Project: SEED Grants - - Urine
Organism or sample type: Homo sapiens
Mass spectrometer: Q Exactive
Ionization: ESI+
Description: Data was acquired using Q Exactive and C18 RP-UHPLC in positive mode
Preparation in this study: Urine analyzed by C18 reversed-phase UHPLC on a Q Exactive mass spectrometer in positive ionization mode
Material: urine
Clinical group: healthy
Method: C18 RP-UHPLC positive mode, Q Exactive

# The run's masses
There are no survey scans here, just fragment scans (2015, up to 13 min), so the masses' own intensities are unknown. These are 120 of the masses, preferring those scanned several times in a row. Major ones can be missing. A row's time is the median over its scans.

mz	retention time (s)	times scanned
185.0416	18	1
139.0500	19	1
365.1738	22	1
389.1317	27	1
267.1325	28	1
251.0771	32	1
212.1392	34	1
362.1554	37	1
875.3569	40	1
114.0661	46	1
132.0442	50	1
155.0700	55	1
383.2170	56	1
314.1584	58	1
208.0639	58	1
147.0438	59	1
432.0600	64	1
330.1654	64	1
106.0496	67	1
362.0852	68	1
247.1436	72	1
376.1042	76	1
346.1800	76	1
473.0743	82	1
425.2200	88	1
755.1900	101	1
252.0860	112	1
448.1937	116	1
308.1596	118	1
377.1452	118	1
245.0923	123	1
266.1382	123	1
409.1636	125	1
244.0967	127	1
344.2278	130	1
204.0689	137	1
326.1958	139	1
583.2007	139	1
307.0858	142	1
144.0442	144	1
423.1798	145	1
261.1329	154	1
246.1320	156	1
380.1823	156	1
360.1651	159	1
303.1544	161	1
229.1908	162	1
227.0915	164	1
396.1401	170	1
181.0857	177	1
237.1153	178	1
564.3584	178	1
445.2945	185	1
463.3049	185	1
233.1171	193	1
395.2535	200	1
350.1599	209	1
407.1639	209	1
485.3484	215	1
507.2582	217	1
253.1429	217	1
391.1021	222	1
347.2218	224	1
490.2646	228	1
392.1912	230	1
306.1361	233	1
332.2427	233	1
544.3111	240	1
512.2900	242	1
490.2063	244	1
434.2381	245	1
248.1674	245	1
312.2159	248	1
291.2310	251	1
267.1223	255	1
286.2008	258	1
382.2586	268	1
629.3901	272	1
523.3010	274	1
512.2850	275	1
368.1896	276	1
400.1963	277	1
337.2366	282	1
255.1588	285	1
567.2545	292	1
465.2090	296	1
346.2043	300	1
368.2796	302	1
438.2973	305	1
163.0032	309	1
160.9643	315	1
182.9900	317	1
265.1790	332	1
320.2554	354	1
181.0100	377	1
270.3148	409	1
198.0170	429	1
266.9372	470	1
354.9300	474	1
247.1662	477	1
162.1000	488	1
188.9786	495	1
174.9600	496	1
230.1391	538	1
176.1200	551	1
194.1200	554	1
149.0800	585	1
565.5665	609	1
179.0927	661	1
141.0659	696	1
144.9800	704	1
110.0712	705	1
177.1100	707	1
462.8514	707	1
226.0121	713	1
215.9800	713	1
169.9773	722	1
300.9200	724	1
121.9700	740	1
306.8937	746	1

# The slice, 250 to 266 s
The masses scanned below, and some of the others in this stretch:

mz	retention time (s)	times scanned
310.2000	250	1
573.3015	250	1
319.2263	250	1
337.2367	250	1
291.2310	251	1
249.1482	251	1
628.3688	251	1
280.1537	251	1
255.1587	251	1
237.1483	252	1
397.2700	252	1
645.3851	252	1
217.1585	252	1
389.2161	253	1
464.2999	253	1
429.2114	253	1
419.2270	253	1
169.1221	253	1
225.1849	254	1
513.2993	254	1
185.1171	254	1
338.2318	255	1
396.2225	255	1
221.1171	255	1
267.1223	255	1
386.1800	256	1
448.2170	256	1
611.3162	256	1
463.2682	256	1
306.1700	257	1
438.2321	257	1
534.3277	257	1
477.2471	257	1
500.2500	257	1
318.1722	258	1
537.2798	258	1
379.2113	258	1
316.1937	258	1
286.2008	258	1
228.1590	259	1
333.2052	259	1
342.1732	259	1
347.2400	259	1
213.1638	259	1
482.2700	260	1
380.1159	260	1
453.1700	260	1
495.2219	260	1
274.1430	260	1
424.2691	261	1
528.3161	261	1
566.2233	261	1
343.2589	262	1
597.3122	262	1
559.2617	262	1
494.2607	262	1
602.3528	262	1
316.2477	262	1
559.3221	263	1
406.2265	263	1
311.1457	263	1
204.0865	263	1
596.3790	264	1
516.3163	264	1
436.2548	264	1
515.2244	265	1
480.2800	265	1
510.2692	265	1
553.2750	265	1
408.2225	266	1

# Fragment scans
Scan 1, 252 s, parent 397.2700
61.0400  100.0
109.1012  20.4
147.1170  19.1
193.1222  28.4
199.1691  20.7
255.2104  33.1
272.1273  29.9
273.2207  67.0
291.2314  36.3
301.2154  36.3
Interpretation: Best ion formula, uncertain: C21H37N2O5+. This ion alone may not settle the call.

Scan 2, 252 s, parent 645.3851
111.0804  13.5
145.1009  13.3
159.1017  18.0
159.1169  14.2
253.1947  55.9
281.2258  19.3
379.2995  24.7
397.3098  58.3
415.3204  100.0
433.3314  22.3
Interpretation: Peaks explained: 433.3314 C27H45O4+, 415.3204 C27H43O3+, 281.2258 C21H29+, 253.1947 C19H25+. Best ion formula, uncertain: C33H57O12+.

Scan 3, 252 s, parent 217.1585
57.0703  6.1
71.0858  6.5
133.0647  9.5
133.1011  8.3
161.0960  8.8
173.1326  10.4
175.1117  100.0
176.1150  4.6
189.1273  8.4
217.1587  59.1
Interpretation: Composition C15H21O+; not identified further.

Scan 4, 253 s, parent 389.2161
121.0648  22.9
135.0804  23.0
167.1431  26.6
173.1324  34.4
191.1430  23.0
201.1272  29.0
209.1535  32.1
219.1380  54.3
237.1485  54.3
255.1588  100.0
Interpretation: Ion C19H33O8+, likely [M+H]+ of C19H32O8; structure open.

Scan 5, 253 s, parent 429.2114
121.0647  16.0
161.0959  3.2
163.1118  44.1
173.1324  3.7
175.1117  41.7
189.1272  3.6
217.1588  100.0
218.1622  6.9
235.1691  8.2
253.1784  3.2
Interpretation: Assigned ions: 217.1588 C15H21O+, 175.1117 C12H15O+, 163.1118 C11H15O+. Ion C21H33O9+, likely [M+H]+ of C21H32O9; structure open.

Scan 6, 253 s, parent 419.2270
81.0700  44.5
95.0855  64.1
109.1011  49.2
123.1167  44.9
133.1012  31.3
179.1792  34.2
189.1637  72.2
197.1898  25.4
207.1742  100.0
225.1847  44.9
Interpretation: Fragments: 225.1847 C14H25O2+, 207.1742 C14H23O+, 189.1637 C14H21+, 123.1167 C9H15+, 109.1011 C8H13+, 95.0855 C7H11+. Ion C20H35O9+, likely [M+H]+ of C20H34O9; structure open.

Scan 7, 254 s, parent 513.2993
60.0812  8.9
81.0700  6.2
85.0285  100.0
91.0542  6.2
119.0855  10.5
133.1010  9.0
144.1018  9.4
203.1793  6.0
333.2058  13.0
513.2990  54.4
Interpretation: By mass alone: 144.1018 C7H14NO2+, 133.1010 C10H13+, 119.0855 C9H11+, 85.0285 C4H5O2+, 60.0812 C3H10N+. Possible markers: 85.0285 (the acylcarnitine marker). Candidate ion formulas, none certain: C26H45N2O6S+ 0.33. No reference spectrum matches.

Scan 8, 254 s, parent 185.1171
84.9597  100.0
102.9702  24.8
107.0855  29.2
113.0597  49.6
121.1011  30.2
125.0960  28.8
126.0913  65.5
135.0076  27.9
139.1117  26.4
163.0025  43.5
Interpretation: Losses from the precursor: CH2O2 to 139.1117, C2H4O2 to 125.0960, CH2O2 + H2O to 121.1011. Best ion formula, uncertain: C10H17O3+. Some main peaks are unassigned, so the spectrum may be mixed.

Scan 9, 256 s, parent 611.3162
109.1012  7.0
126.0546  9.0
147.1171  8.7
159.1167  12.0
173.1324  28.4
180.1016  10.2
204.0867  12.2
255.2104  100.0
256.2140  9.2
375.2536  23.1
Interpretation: By mass alone: 173.1324 C13H17+, 159.1167 C12H15+, 147.1171 C11H15+, 109.1012 C8H13+. Candidate ion formulas, none certain: C30H47N2O11+ 0.16. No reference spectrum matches.

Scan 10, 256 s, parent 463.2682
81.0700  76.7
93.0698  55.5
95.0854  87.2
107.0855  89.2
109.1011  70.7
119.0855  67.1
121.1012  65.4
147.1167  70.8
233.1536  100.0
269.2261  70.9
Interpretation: Fragments: 233.1536 C15H21O2+, 107.0855 C8H11+. Best ion formula, uncertain: C26H39O7+.

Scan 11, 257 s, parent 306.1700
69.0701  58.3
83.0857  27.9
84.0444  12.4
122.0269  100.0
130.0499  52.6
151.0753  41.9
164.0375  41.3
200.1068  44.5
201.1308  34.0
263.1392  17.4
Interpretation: By mass alone: 130.0499 C5H8NO3+, 84.0444 C4H6NO+, 83.0857 C6H11+, 69.0701 C5H9+. Formula: undetermined. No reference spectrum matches.

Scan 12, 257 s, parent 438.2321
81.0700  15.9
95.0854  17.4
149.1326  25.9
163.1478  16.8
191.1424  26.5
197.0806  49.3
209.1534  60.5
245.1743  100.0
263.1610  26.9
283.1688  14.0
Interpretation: Ion C19H36NO10+, likely [M+NH4]+ of C19H32O10; structure open. This scan alone may not settle the call.

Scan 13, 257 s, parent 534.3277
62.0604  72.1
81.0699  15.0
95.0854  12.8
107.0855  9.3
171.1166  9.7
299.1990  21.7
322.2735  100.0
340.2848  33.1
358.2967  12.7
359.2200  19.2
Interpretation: Losses from the precursor: C6H8O6 to 358.2967. Assigned product ions: 322.2735 C20H36NO2+, 62.0604 C2H8NO+. Ion C26H48NO10+, likely [M+H]+ of C26H47NO10; structure open.

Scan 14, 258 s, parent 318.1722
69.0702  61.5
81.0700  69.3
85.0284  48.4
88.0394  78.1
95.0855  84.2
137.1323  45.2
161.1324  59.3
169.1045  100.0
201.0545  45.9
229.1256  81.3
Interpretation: Ion C15H28NO4S+, likely [M+H]+ of C15H27NO4S; structure open. Likely class: Carboxylic acids and derivatives.
Chance of each structure for C15H27NO4S [M+H]+:
CCCCCCC=CCC(CC(=O)O)SCC(N)C(=O)O (in silico) 0.05
CCCCCCCC1CC(SCC(N)C(=O)O)CC(=O)O1 (in silico) 0.05
none of these 0.90

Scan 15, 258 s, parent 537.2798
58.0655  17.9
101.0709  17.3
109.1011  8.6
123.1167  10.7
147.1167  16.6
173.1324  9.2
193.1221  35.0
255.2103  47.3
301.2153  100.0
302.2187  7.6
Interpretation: By mass alone: 173.1324 C13H17+, 147.1167 C11H15+, 123.1167 C9H15+, 101.0709 C4H9N2O+, 58.0655 C3H8N+. Candidate ion formulas, none certain: C27H41N2O9+ 0.38. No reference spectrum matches.

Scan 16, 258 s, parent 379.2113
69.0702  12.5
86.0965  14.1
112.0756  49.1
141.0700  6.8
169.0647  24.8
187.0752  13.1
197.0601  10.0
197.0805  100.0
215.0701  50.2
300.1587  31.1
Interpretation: By mass alone: 141.0700 C11H9+, 112.0756 C6H10NO+, 86.0965 C5H12N+, 69.0702 C5H9+. Formula: undetermined. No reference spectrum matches.

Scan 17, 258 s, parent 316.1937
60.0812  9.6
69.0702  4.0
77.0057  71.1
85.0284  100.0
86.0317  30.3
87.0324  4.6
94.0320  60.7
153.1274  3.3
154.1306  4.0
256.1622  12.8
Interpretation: Candidate ion formulas, none certain: C16H30NO3S+ 0.62. Top candidate: [M+H]+ of C16H29NO3S. Assuming C16H30NO3S+: fragments: 94.0320 C2H8NOS+, 85.0284 C4H5O2+, 77.0057 C2H5OS+, 60.0812 C3H10N+. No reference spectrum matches.

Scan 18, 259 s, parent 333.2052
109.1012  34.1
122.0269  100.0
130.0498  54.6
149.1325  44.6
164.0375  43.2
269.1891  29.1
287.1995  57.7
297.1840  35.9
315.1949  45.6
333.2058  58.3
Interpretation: Losses from the precursor: H2O to 315.1949, 2 H2O to 297.1840, CH2O2 to 287.1995, CH2O2 + H2O to 269.1891. Composition C20H29O4+; not identified further.

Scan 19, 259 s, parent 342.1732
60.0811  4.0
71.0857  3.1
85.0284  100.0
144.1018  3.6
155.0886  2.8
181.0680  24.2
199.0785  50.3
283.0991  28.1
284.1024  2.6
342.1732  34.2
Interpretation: Losses from the precursor: C3H9N to 283.0991. By mass alone: 85.0284 C4H5O2+. Possible markers: 85.0284 (the acylcarnitine marker). Candidate ion formulas, none certain: C17H28NO4S+ 0.88. Top candidate: [M+H]+ of C17H27NO4S. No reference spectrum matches.

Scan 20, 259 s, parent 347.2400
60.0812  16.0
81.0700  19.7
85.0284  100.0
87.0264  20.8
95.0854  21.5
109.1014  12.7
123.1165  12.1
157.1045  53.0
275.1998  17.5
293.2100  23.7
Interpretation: Ion C18H35O6+, likely [M+H]+ of C18H34O6; structure open.

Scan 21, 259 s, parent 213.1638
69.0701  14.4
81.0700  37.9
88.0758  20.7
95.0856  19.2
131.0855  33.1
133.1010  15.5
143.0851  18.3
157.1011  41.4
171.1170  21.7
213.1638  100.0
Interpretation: Fragment formulas: 157.1011 C12H13+, 81.0700 C6H9+. Composition C16H21+; not identified further.

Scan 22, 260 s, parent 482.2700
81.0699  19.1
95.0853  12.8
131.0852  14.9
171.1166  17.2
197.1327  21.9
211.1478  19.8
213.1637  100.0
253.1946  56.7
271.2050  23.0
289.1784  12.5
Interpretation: By mass alone: 171.1166 C13H15+, 131.0852 C10H11+, 95.0853 C7H11+, 81.0699 C6H9+. Candidate ion formulas, none certain: C20H40N3O10+ 0.52. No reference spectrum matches.

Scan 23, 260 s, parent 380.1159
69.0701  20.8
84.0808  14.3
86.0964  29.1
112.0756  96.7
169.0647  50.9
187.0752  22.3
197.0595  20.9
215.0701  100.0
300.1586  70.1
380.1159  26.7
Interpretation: Losses from the precursor: SO3 to 300.1586. Ion C18H22NO6S+, likely [M+H]+ of C18H21NO6S; structure open.
Chance of each structure for C18H21NO6S [M+H]+:
O=C(C=CC=CC=Cc1ccc(OS(=O)(=O)O)c(O)c1)N1CCCCC1 (in silico) 0.05
O=C(C=CC=CC=Cc1ccc(O)c(OS(=O)(=O)O)c1)N1CCCCC1 (in silico) 0.05
none of these 0.90

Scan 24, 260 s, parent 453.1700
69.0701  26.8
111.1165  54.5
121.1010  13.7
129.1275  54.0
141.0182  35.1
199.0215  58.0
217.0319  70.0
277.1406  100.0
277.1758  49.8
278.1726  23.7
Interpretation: Best ion formula, uncertain: C20H30NaO10+. This scan alone may not settle the call.

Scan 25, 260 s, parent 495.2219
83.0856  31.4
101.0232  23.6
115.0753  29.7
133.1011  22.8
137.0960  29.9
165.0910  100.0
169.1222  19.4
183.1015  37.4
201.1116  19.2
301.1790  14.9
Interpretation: Best ion formula, uncertain: C25H35O10+.

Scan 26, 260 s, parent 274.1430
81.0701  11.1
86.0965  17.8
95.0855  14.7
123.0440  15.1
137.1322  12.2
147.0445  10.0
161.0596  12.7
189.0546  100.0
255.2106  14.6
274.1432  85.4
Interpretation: [M+H]+ of C16H19NO3; a weak lead is O=C(C=CC=Cc1ccc(O)c(O)c1)N1CCCCC1 or something close to it. This scan alone may not settle the call.
Chance of each structure for C16H19NO3 [M+H]+:
O=C(C=CC=Cc1ccc(O)c(O)c1)N1CCCCC1 0.33
none of these 0.67

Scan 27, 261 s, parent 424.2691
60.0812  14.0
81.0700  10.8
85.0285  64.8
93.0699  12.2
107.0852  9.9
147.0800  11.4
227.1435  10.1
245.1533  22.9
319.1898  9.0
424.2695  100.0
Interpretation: Fragments: 245.1533 C16H21O2+, 147.0800 C10H11O+, 93.0699 C7H9+, 85.0285 C4H5O2+, 81.0700 C6H9+, 60.0812 C3H10N+. Fragments are those of a acylcarnitine. Mass fits CAR 16:4;O2, C23H37NO6, as [M+H]+.

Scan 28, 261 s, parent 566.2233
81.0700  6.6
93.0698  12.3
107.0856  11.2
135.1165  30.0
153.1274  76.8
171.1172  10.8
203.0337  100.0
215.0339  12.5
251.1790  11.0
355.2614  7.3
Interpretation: Assigned ions: 215.0339 C12H7O4+, 203.0337 C11H7O4+, 153.1274 C10H17O+, 135.1165 C10H15+, 107.0856 C8H11+, 93.0698 C7H9+. Ion C27H36NO12+, likely [M+NH4]+ of C27H32O12; structure open. Likely class: Fatty Acyls.

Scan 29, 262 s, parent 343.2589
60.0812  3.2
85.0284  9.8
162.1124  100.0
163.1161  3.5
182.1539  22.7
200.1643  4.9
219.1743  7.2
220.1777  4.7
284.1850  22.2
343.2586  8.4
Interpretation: Peaks explained: 284.1850 C15H26NO4+, 182.1539 C11H20NO+, 162.1124 C7H16NO3+, 85.0284 C4H5O2+. Best ion formula, uncertain: C18H35N2O4+.

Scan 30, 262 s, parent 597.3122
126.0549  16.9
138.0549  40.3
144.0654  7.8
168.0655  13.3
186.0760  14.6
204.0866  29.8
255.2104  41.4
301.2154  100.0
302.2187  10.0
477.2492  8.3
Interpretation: By mass alone: 168.0655 C8H10NO3+, 144.0654 C6H10NO3+, 138.0549 C7H8NO2+, 126.0549 C6H8NO2+. Candidate ion formulas, none certain: C28H45N4O10+ 0.10. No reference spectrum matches.

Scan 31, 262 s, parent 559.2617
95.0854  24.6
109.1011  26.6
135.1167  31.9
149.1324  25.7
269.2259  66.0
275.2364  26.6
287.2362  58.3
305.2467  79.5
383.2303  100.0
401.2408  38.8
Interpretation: Losses from the precursor: C6H8O6 to 383.2303. By mass alone: 149.1324 C11H17+, 135.1167 C10H15+, 109.1011 C8H13+, 95.0854 C7H11+. Formula: undetermined. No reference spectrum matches.

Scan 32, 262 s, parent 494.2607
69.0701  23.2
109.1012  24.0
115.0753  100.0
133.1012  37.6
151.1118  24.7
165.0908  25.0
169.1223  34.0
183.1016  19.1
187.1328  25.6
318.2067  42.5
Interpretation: Best ion formula, uncertain: C22H40NO11+.

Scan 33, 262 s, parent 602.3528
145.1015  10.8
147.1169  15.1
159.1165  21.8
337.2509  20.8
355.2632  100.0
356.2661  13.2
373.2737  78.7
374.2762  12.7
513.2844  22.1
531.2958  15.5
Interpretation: Composition C30H52NO11+; not identified further. Likely class: Steroids and steroid derivatives.

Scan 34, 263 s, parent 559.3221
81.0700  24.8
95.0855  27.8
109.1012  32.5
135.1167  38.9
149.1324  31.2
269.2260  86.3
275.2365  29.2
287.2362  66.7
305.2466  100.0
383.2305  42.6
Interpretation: By mass alone: 149.1324 C11H17+, 135.1167 C10H15+, 109.1012 C8H13+, 95.0855 C7H11+, 81.0700 C6H9+. Candidate ion formulas, none certain: C27H47N2O10+ 0.43. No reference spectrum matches.

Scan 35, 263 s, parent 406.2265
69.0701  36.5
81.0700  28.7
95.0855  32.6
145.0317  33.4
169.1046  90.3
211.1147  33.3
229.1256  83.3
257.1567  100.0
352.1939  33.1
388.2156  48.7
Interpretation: Losses from the precursor: H2O to 388.2156, 3 H2O to 352.1939. By mass alone: 95.0855 C7H11+, 81.0700 C6H9+, 69.0701 C5H9+. Formula: undetermined. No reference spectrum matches.

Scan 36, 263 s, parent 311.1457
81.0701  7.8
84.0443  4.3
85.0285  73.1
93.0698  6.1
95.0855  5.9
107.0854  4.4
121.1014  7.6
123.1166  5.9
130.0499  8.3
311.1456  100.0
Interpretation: Best ion formula, uncertain: C14H24NaO6+. This ion alone may not settle the call.

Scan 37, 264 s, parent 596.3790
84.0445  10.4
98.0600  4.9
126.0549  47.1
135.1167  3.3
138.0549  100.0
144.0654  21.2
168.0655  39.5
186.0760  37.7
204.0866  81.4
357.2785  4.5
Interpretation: [M+H]+ of C32H53NO9; a weak lead is CC(=O)NC1C(OC2CC3C4CCC(C(C)CCC(=O)O)C4(C)CCC3C3(C)CCC(O)CC23)OC(CO)C(O)C1O or something close to it. Likely class: Steroids and steroid derivatives.
Chance of each structure for C32H53NO9 [M+H]+:
CC(=O)NC1C(OC2CC3C4CCC(C(C)CCC(=O)O)C4(C)CCC3C3(C)CCC(O)CC23)OC(CO)C(O)C1O 0.11
CC(=O)NC1C(OC2CCC3(C)C(C2)CC(O)C2C3CCC3(C)C(C(C)CCC(=O)O)CCC23)OC(CO)C(O)C1O 0.08
CC(=O)NC1C(OC2CC3CC(O)CCC3(C)C3CCC4(C)C(C(C)CCC(=O)O)CCC4C23)OC(CO)C(O)C1O 0.05
CC(=O)NC1C(OC2CCC3(C)C(CCC4C3CC(O)C3(C)C(C(C)CCC(=O)O)CCC43)C2)OC(CO)C(O)C1O 0.05
CC(=O)NC1C(OC2CCC3(C)C(C2)C(O)CC2C4CCC(C(C)CCC(=O)O)C4(C)CCC23)OC(CO)C(O)C1O 0.04
none of these 0.67

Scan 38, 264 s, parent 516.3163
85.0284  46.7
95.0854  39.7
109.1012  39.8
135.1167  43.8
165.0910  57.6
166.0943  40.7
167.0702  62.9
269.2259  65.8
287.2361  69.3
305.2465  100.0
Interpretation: Best ion formula, uncertain: C26H46NO9+.

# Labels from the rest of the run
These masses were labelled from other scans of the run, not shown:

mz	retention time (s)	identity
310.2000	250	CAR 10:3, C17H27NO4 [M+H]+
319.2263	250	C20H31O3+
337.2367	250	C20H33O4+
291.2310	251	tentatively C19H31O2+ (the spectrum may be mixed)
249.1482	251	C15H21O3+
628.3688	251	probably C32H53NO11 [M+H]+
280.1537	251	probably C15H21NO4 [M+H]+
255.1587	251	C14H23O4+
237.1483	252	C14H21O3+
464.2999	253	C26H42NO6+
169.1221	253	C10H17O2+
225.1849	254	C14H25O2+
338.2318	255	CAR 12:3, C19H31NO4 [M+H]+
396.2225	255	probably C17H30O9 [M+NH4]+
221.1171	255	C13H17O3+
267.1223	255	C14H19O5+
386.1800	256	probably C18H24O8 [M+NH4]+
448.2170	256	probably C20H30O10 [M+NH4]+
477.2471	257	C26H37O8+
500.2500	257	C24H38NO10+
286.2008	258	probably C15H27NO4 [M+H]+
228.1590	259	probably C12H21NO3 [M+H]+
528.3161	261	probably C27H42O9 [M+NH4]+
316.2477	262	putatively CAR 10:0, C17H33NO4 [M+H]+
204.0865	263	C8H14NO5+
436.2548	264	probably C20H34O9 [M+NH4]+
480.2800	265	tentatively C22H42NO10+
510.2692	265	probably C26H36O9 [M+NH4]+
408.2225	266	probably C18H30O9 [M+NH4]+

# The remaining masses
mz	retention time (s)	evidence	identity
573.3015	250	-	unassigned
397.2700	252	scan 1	tentatively C21H37N2O5+
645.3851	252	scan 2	tentatively C33H57O12+
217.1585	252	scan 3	C15H21O+
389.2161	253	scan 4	probably C19H32O8 [M+H]+
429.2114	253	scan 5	probably C21H32O9 [M+H]+
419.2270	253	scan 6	probably C20H34O9 [M+H]+
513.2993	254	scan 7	unassigned
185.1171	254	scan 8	tentatively C10H17O3+ (the spectrum may be mixed)
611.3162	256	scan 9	unassigned
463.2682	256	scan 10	tentatively C26H39O7+
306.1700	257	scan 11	unassigned
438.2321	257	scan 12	probably C19H32O10 [M+NH4]+
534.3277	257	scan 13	probably C26H47NO10 [M+H]+
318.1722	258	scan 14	probably C15H27NO4S [M+H]+
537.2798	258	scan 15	unassigned
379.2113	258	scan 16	unassigned
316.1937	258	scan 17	unassigned
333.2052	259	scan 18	C20H29O4+
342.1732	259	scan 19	unassigned
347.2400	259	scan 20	probably C18H34O6 [M+H]+
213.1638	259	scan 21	C16H21+
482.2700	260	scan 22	unassigned
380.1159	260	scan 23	probably C18H21NO6S [M+H]+
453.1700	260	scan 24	tentatively C20H30NaO10+
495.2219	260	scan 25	tentatively C25H35O10+
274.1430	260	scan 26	tentatively O=C(C=CC=Cc1ccc(O)c(O)c1)N1CCCCC1 or an isomer, C16H19NO3 [M+H]+
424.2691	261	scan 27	CAR 16:4;O2, C23H37NO6 [M+H]+
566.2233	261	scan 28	probably C27H32O12 [M+NH4]+
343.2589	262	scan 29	tentatively C18H35N2O4+
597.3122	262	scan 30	unassigned
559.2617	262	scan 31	unassigned
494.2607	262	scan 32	tentatively C22H40NO11+
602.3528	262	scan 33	C30H52NO11+
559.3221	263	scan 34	unassigned
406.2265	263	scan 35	unassigned
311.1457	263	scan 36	tentatively C14H24NaO6+
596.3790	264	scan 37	tentatively CC(=O)NC1C(OC2CC3C4CCC(C(C)CCC(=O)O)C4(C)CCC3C3(C)CCC(O)CC23)OC(CO)C(O)C1O or an isomer, C32H53NO9 [M+H]+
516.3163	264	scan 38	tentatively C26H46NO9+
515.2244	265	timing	probably [M+Na]+ of the molecule that gives 510.2692 (C26H36O9)
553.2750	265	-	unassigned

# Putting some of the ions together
- At 265 s, 2 masses probably come from one molecule, C26H36O9: 510.2692 [M+NH4]+ and 515.2244 [M+Na]+.